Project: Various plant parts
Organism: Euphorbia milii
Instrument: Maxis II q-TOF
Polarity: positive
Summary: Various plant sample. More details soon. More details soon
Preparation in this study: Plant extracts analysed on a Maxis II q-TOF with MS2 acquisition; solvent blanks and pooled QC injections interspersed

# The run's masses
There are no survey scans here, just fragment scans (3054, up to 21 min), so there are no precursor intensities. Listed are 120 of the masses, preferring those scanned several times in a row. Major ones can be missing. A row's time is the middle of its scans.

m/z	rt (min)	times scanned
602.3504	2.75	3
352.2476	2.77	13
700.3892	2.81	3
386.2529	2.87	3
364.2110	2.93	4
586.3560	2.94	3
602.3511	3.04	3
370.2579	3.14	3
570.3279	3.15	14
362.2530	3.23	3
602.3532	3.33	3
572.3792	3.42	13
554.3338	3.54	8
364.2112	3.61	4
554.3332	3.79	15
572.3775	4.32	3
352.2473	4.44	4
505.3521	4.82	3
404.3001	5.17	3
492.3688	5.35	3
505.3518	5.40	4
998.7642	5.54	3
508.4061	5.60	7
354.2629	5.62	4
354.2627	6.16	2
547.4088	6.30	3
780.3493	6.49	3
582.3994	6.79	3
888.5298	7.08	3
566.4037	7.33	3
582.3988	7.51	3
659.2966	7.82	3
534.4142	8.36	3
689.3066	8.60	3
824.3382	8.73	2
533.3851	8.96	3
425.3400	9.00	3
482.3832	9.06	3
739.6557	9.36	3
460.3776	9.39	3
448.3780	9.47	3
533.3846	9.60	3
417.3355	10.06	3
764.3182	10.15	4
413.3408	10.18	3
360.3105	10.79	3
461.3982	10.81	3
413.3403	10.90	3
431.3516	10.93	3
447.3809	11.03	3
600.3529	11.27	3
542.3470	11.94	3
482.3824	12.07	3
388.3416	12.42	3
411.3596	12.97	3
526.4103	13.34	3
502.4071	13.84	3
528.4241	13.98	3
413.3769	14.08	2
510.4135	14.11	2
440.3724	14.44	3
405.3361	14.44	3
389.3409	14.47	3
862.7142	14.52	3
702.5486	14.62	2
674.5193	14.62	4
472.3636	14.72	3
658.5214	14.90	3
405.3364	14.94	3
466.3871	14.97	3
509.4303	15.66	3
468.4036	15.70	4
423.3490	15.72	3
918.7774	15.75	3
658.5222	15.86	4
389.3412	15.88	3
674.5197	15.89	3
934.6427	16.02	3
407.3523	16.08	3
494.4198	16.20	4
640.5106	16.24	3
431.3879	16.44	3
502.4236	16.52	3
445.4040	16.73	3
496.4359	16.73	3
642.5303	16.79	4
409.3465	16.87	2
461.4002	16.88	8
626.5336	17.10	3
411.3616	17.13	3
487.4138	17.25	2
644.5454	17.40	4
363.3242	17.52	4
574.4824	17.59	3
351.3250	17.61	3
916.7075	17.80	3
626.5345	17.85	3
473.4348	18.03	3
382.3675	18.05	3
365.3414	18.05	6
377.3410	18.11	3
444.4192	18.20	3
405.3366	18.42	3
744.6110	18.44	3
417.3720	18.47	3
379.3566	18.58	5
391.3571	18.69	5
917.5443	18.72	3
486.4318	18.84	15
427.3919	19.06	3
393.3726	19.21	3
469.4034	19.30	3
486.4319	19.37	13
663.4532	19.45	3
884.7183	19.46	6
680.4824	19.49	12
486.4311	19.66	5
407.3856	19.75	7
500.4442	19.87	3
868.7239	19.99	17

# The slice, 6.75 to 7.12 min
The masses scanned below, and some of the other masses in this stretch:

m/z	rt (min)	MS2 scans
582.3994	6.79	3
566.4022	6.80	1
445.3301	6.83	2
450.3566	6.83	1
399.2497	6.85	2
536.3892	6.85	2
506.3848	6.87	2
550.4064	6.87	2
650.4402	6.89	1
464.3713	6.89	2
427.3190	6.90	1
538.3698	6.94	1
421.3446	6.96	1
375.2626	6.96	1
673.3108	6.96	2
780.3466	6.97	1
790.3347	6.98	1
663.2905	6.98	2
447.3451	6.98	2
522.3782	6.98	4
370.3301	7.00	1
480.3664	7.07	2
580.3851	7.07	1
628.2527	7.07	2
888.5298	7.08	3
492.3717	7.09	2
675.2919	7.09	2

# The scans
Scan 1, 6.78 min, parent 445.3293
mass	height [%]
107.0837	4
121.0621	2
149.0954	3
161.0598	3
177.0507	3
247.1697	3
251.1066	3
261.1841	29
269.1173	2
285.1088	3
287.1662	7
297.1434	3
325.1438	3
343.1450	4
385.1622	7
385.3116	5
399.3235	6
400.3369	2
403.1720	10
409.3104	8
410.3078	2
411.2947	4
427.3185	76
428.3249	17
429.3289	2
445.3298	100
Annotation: C28H45O4+; most likely C28H44O4 as [M+H]+. No structure assigned.
Peaks:
- 107.0837 = C8H11+
- 161.0598 = C10H9O2+
- 261.1841 = C17H25O2+
- 287.1662 = C18H23O3+
- 385.3116 = C26H41O2+
- 399.3235 = C27H43O2+
- 409.3104 = C28H41O2+
- 427.3185 = C28H43O3+
- 445.3298 = C28H45O4+ precursor

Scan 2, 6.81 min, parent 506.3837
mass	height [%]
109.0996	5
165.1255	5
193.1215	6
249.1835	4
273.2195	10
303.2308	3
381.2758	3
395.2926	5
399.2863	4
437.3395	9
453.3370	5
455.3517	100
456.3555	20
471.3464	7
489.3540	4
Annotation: C30H52NO5+; most likely C30H48O5 as [M+NH4]+. No structure assigned.

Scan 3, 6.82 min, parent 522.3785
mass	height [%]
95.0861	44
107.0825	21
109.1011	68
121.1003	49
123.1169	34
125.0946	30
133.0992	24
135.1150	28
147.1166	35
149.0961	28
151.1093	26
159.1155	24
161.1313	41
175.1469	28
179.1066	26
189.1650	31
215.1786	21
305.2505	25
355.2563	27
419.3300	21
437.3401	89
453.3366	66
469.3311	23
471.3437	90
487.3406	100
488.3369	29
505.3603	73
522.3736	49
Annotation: Tentative composition C30H52NO6+.
Peaks:
- 95.0861 = C7H11+
- 109.1011 = C8H13+
- 123.1169 = C9H15+
- 125.0946 = C8H13O+
- 135.1150 = C10H15+
- 147.1166 = C11H15+
- 149.0961 = C10H13O+
- 159.1155 = C12H15+
- 175.1469 = C13H19+
- 179.1066 = C11H15O2+
- 189.1650 = C14H21+
- 215.1786 = C16H23+
- 305.2505 = C20H33O2+
- 469.3311 = C30H45O4+
- 487.3406 = C30H47O5+
- 488.3369 = C29H46NO5+
- 522.3736 = C30H52NO6+ precursor

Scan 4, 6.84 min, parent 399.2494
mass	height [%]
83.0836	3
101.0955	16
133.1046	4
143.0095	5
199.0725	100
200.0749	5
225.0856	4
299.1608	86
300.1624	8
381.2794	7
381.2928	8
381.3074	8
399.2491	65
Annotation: Tentative: Tri(butoxyethyl)phosphate (C18H39O7P, [M+H]+), CCCCOCCOP(=O)(OCCOCCCC)OCCOCCCC, or a close isomer.
Peaks:
- 83.0836 = C6H11+
- 101.0955 = C6H13O+
- 143.0095 = C2H8O5P+
- 199.0725 = C6H16O5P+
- 225.0856 = C8H18O5P+
- 299.1608 = C12H28O6P+
- 399.2491 = C18H40O7P+ precursor

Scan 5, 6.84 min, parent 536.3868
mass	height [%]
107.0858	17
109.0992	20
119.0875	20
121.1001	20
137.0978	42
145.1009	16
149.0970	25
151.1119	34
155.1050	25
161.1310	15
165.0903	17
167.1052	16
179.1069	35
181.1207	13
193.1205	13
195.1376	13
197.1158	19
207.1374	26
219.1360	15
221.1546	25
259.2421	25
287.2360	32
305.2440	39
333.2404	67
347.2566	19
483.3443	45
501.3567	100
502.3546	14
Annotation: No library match. Formula: undetermined. Small ions: 107.0858 C8H11+.

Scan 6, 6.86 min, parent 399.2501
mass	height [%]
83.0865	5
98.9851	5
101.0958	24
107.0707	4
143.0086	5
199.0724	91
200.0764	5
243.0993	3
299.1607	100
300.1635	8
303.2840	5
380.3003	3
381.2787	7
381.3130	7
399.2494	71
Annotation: Formula C18H39O7P, ion [M+H]+. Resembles Tri(butoxyethyl)phosphate (CCCCOCCOP(=O)(OCCOCCCC)OCCOCCCC) but not peak for peak; possibly an isomer.
Peaks:
- 83.0865 = C6H11+
- 98.9851 = H4O4P+
- 101.0958 = C6H13O+
- 143.0086 = C2H8O5P+
- 199.0724 = C6H16O5P+
- 243.0993 = C8H20O6P+
- 299.1607 = C12H28O6P+
- 399.2494 = C18H40O7P+ precursor

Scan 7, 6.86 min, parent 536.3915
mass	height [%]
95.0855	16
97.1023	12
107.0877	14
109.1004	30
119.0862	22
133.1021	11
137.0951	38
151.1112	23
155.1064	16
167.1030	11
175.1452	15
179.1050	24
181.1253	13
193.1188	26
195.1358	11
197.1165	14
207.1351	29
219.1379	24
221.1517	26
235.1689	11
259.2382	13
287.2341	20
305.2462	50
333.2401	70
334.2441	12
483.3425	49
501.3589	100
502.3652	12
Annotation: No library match. Formula: undetermined. Small ions: 97.1023 C7H13+.

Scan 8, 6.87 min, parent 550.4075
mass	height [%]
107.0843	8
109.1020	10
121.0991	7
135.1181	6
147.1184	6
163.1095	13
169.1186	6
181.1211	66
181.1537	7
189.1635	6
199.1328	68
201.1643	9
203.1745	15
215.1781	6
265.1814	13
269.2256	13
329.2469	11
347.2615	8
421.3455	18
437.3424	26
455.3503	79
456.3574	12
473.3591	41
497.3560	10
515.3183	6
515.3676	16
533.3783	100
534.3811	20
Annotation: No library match. Candidate ion formulas, none certain: C32H56NO6+ 0.75; C27H56N3O8+ 0.12; C30H57NNaO6+ 0.09. Top candidate: [M+NH4]+ of C32H52O6. If C32H56NO6+: fragments: 533.3783 C32H53O6+, 515.3676 C32H51O5+, 497.3560 C32H49O4+, 473.3591 C30H49O4+, 455.3503 C30H47O3+, 437.3424 C30H45O2+, 421.3455 C30H45O+, 347.2615 C22H35O3+, 329.2469 C22H33O2+, 269.2256 C20H29+, 265.1814 C16H25O3+, 215.1781 C16H23+, 201.1643 C15H21+, 199.1328 C11H19O3+, 189.1635 C14H21+, 181.1211 C11H17O2+, 163.1095 C11H15O+, 147.1184 C11H15+, 135.1181 C10H15+, 109.1020 C8H13+, 107.0843 C8H11+. Losses from the precursor: NH3 to 533.3783, H2O + NH3 to 515.3676.

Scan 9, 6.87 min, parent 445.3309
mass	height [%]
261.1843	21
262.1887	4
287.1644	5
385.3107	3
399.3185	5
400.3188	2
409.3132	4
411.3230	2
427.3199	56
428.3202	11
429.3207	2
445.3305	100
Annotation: C28H45O4+; most likely C28H44O4 as [M+H]+. No structure assigned.
Peaks:
- 261.1843 = C17H25O2+
- 287.1644 = C18H23O3+
- 385.3107 = C26H41O2+
- 409.3132 = C28H41O2+
- 427.3199 = C28H43O3+
- 445.3305 = C28H45O4+ precursor

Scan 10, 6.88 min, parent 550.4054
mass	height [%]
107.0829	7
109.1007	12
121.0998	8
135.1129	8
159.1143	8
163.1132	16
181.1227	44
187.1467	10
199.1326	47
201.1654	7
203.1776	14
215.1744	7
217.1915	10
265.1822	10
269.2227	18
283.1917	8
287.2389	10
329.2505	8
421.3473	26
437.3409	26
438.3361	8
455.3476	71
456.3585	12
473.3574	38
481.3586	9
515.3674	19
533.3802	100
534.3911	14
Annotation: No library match. Candidate ion formulas, none certain: C27H56N3O8+ 0.55; C32H56NO6+ 0.25. Top candidate: [M+NH4]+ of C27H52N2O8. If C27H56N3O8+: peaks explained: 533.3802 C27H53N2O8+, 515.3674 C27H51N2O7+, 473.3574 C25H49N2O6+, 455.3476 C25H47N2O5+, 438.3361 C24H44N3O4+, 437.3409 C25H45N2O4+, 421.3473 C23H49O6+, 287.2389 C20H31O+, 283.1917 C16H27O4+, 217.1915 C11H25N2O2+, 215.1744 C11H23N2O2+, 203.1776 C15H23+, 201.1654 C15H21+, 199.1326 C11H19O3+, 187.1467 C14H19+, 181.1227 C11H17O2+, 163.1132 C11H15O+, 159.1143 C7H15N2O2+, 135.1129 C5H15N2O2+, 109.1007 C8H13+, 107.0829 C3H11N2O2+. Losses from the precursor: NH3 to 533.3802, H2O + NH3 to 515.3674.

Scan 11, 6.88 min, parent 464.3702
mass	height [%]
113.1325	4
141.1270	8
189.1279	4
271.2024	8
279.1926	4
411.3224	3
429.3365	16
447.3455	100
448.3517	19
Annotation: C28H50NO4+; most likely C28H46O4 as [M+NH4]+. No structure assigned.
Peaks:
- 141.1270 = C9H17O+
- 189.1279 = C13H17O+
- 279.1926 = C17H27O3+
- 429.3365 = C28H45O3+
- 447.3455 = C28H47O4+

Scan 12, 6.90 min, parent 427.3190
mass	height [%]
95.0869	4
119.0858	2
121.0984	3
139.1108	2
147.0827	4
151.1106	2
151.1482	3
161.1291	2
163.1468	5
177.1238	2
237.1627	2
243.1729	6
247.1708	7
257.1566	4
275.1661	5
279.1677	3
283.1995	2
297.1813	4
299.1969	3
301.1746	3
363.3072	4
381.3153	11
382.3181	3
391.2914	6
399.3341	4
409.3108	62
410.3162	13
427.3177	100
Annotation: Appears at about the same time as scan 1, and together they fit one molecule, C28H44O4, as [M+H]+ there and [M+H-H2O]+ here. The ion is then C28H43O3+.
Peaks:
- 95.0869 = C7H11+
- 151.1482 = C11H19+
- 163.1468 = C12H19+
- 243.1729 = C17H23O+
- 247.1708 = C16H23O2+
- 275.1661 = C17H23O3+
- 297.1813 = C20H25O2+
- 299.1969 = C20H27O2+
- 363.3072 = C27H39+
- 381.3153 = C27H41O+
- 409.3108 = C28H41O2+
- 427.3177 = C28H43O3+ precursor

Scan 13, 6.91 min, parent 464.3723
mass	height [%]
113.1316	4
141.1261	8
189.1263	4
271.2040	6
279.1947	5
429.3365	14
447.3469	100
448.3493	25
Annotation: C28H50NO4+; most likely C28H46O4 as [M+NH4]+. No structure assigned.
Peaks:
- 113.1316 = C8H17+
- 141.1261 = C9H17O+
- 279.1947 = C17H27O3+
- 429.3365 = C28H45O3+
- 447.3469 = C28H47O4+

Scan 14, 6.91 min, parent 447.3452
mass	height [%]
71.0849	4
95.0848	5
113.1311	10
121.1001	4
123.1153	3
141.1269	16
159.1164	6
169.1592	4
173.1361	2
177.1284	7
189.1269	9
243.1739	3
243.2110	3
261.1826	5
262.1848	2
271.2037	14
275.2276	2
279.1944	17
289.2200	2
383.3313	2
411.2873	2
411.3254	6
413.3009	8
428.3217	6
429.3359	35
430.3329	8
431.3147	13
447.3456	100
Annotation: Tentative composition C28H47O4+. This ion alone may not settle the call.
Peaks:
- 71.0849 = C5H11+
- 95.0848 = C7H11+
- 113.1311 = C8H17+
- 123.1153 = C9H15+
- 141.1269 = C9H17O+
- 159.1164 = C12H15+
- 169.1592 = C11H21O+
- 177.1284 = C12H17O+
- 189.1269 = C13H17O+
- 243.1739 = C17H23O+
- 243.2110 = C18H27+
- 261.1826 = C17H25O2+
- 271.2037 = C19H27O+
- 279.1944 = C17H27O3+
- 383.3313 = C27H43O+
- 411.3254 = C28H43O2+
- 413.3009 = C27H41O3+
- 429.3359 = C28H45O3+
- 431.3147 = C27H43O4+
- 447.3456 = C28H47O4+ precursor

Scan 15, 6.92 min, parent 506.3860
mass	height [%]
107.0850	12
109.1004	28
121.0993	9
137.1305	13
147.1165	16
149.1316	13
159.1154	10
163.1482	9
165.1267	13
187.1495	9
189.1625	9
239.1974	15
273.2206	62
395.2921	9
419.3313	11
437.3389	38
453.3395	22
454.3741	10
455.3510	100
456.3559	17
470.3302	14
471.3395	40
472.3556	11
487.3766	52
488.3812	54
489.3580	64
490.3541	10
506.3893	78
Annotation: Tentative composition C30H52NO5+.

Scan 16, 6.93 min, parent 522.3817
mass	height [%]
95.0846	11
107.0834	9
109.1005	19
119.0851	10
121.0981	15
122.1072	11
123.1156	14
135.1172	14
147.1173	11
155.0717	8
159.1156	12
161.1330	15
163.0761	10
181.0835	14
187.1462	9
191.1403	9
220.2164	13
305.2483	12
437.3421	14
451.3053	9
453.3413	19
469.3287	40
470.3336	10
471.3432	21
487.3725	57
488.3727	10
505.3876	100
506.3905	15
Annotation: The ion is C30H52NO6+. This scan alone may not settle the call.

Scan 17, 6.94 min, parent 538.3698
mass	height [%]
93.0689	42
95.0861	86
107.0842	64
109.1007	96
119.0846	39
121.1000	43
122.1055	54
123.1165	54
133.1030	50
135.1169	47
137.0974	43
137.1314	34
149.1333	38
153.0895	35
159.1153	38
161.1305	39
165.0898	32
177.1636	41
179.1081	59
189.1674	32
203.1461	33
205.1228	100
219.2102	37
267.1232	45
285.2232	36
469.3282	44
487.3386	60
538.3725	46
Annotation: Tentative composition C30H52NO7+. This scan alone may not settle the call.
Peaks:
- 93.0689 = C7H9+
- 95.0861 = C7H11+
- 107.0842 = C8H11+
- 109.1007 = C8H13+
- 119.0846 = C9H11+
- 123.1165 = C9H15+
- 135.1169 = C10H15+
- 137.0974 = C9H13O+
- 137.1314 = C10H17+
- 153.0895 = C9H13O2+
- 159.1153 = C12H15+
- 165.0898 = C10H13O2+
- 177.1636 = C13H21+
- 179.1081 = C11H15O2+
- 205.1228 = C13H17O2+
- 219.2102 = C16H27+
- 267.1232 = C14H19O5+
- 285.2232 = C20H29O+
- 538.3725 = C30H52NO7+ precursor

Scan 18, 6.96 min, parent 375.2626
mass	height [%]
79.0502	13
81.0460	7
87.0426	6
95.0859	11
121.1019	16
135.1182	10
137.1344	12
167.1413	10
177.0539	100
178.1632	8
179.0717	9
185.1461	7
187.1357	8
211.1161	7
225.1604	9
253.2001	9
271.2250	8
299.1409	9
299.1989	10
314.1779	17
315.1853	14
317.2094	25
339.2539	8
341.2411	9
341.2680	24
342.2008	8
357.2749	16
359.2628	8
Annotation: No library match. Candidate ion formulas, none certain: C22H35N2O3+ 0.20. Small ions: 135.1182 C10H15+, 95.0859 C7H11+, 87.0426 C4H7O2+, 81.0460 C4H5N2+.

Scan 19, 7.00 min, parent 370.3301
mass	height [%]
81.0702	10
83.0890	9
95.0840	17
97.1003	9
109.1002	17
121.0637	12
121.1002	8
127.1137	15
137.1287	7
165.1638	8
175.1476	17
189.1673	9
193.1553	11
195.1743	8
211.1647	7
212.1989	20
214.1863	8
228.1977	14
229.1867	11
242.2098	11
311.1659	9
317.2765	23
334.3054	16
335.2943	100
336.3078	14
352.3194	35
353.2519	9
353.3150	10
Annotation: Tentative composition C22H44NO3+.
Peaks:
- 81.0702 = C6H9+
- 95.0840 = C7H11+
- 97.1003 = C7H13+
- 109.1002 = C8H13+
- 121.0637 = C8H9O+
- 165.1638 = C12H21+
- 175.1476 = C13H19+
- 195.1743 = C13H23O+
- 212.1989 = C13H26NO+
- 228.1977 = C13H26NO2+
- 242.2098 = C14H28NO2+
- 335.2943 = C22H39O2+
- 352.3194 = C22H42NO2+

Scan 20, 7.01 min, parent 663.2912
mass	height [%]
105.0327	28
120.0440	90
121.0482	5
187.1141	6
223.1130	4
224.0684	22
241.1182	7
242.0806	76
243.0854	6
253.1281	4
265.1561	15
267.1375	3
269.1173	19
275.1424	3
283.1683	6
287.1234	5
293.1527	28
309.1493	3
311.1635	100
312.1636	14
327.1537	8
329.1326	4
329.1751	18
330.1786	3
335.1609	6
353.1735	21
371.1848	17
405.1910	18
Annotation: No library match. Formula: undetermined.

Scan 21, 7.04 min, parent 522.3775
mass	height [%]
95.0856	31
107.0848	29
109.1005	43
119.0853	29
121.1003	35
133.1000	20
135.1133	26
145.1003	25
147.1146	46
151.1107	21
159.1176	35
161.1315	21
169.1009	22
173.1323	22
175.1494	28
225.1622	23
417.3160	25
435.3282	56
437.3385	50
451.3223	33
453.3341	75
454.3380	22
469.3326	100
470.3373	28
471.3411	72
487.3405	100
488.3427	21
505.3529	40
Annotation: C30H52NO6+; most likely C30H48O6 as [M+NH4]+. No structure assigned.
Peaks:
- 95.0856 = C7H11+
- 107.0848 = C8H11+
- 109.1005 = C8H13+
- 119.0853 = C9H11+
- 145.1003 = C11H13+
- 147.1146 = C11H15+
- 151.1107 = C10H15O+
- 159.1176 = C12H15+
- 169.1009 = C13H13+
- 173.1323 = C13H17+
- 175.1494 = C13H19+
- 225.1622 = C17H21+
- 417.3160 = C23H45O6+
- 451.3223 = C30H43O3+
- 469.3326 = C30H45O4+
- 487.3405 = C30H47O5+
- 505.3529 = C30H49O6+

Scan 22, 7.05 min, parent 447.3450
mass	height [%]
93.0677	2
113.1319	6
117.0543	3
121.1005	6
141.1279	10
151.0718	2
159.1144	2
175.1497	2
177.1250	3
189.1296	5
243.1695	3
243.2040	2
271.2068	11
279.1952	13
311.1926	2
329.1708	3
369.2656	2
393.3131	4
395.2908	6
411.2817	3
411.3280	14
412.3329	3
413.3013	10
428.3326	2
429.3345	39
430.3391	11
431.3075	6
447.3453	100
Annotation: The ion is best explained as C28H47O4+.
Peaks:
- 113.1319 = C8H17+
- 117.0543 = C5H9O3+
- 141.1279 = C9H17O+
- 175.1497 = C13H19+
- 177.1250 = C12H17O+
- 271.2068 = C19H27O+
- 279.1952 = C17H27O3+
- 393.3131 = C28H41O+
- 395.2908 = C27H39O2+
- 411.3280 = C28H43O2+
- 413.3013 = C27H41O3+
- 429.3345 = C28H45O3+
- 447.3453 = C28H47O4+ precursor

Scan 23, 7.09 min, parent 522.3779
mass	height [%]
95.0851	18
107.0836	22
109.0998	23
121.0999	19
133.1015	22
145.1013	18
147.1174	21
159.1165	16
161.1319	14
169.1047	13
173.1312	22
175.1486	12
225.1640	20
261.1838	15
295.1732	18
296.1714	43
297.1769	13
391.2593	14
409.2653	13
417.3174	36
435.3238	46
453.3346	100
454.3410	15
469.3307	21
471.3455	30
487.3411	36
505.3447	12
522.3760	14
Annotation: Tentative composition C30H52NO6+.
Peaks:
- 95.0851 = C7H11+
- 107.0836 = C8H11+
- 109.0998 = C8H13+
- 145.1013 = C11H13+
- 147.1174 = C11H15+
- 159.1165 = C12H15+
- 173.1312 = C13H17+
- 175.1486 = C13H19+
- 225.1640 = C17H21+
- 261.1838 = C17H25O2+
- 391.2593 = C27H35O2+
- 417.3174 = C23H45O6+
- 469.3307 = C30H45O4+
- 487.3411 = C30H47O5+
- 522.3760 = C30H52NO6+ precursor

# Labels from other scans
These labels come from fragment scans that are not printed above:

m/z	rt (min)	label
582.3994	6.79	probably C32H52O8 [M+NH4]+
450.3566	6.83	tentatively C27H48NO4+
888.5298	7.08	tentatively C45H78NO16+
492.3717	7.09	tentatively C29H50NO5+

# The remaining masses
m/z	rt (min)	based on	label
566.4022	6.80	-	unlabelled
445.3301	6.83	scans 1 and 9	probably C28H44O4 [M+H]+
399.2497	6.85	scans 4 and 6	tentatively Tri(butoxyethyl)phosphate or an isomer, C18H39O7P [M+H]+, usually a lab contaminant
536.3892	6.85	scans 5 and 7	unlabelled
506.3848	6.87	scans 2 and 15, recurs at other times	probably C30H48O5 [M+NH4]+ (perhaps background, or a peak's tail)
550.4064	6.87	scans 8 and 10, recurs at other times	unlabelled (perhaps background, or a peak's tail)
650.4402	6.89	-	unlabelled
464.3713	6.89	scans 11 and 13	probably C28H46O4 [M+NH4]+
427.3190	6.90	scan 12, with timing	probably [M+H-H2O]+ of the molecule that gives 445.3301 (C28H44O4)
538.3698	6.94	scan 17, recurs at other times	tentatively C30H52NO7+ (perhaps background, or a peak's tail)
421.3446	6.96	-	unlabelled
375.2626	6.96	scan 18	unlabelled
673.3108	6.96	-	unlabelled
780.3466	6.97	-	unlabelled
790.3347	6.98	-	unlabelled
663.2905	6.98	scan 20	unlabelled
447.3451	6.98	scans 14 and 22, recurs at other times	tentatively C28H47O4+ (perhaps background, or a peak's tail)
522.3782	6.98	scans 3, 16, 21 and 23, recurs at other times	probably C30H48O6 [M+NH4]+ (perhaps background, or a peak's tail)
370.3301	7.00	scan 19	tentatively C22H44NO3+
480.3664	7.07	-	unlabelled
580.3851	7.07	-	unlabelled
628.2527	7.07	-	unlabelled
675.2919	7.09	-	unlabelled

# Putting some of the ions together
- At 6.83 min, 2 masses probably come from one molecule, C28H44O4: 445.3301 [M+H]+ and 427.3190 [M+H-H2O]+.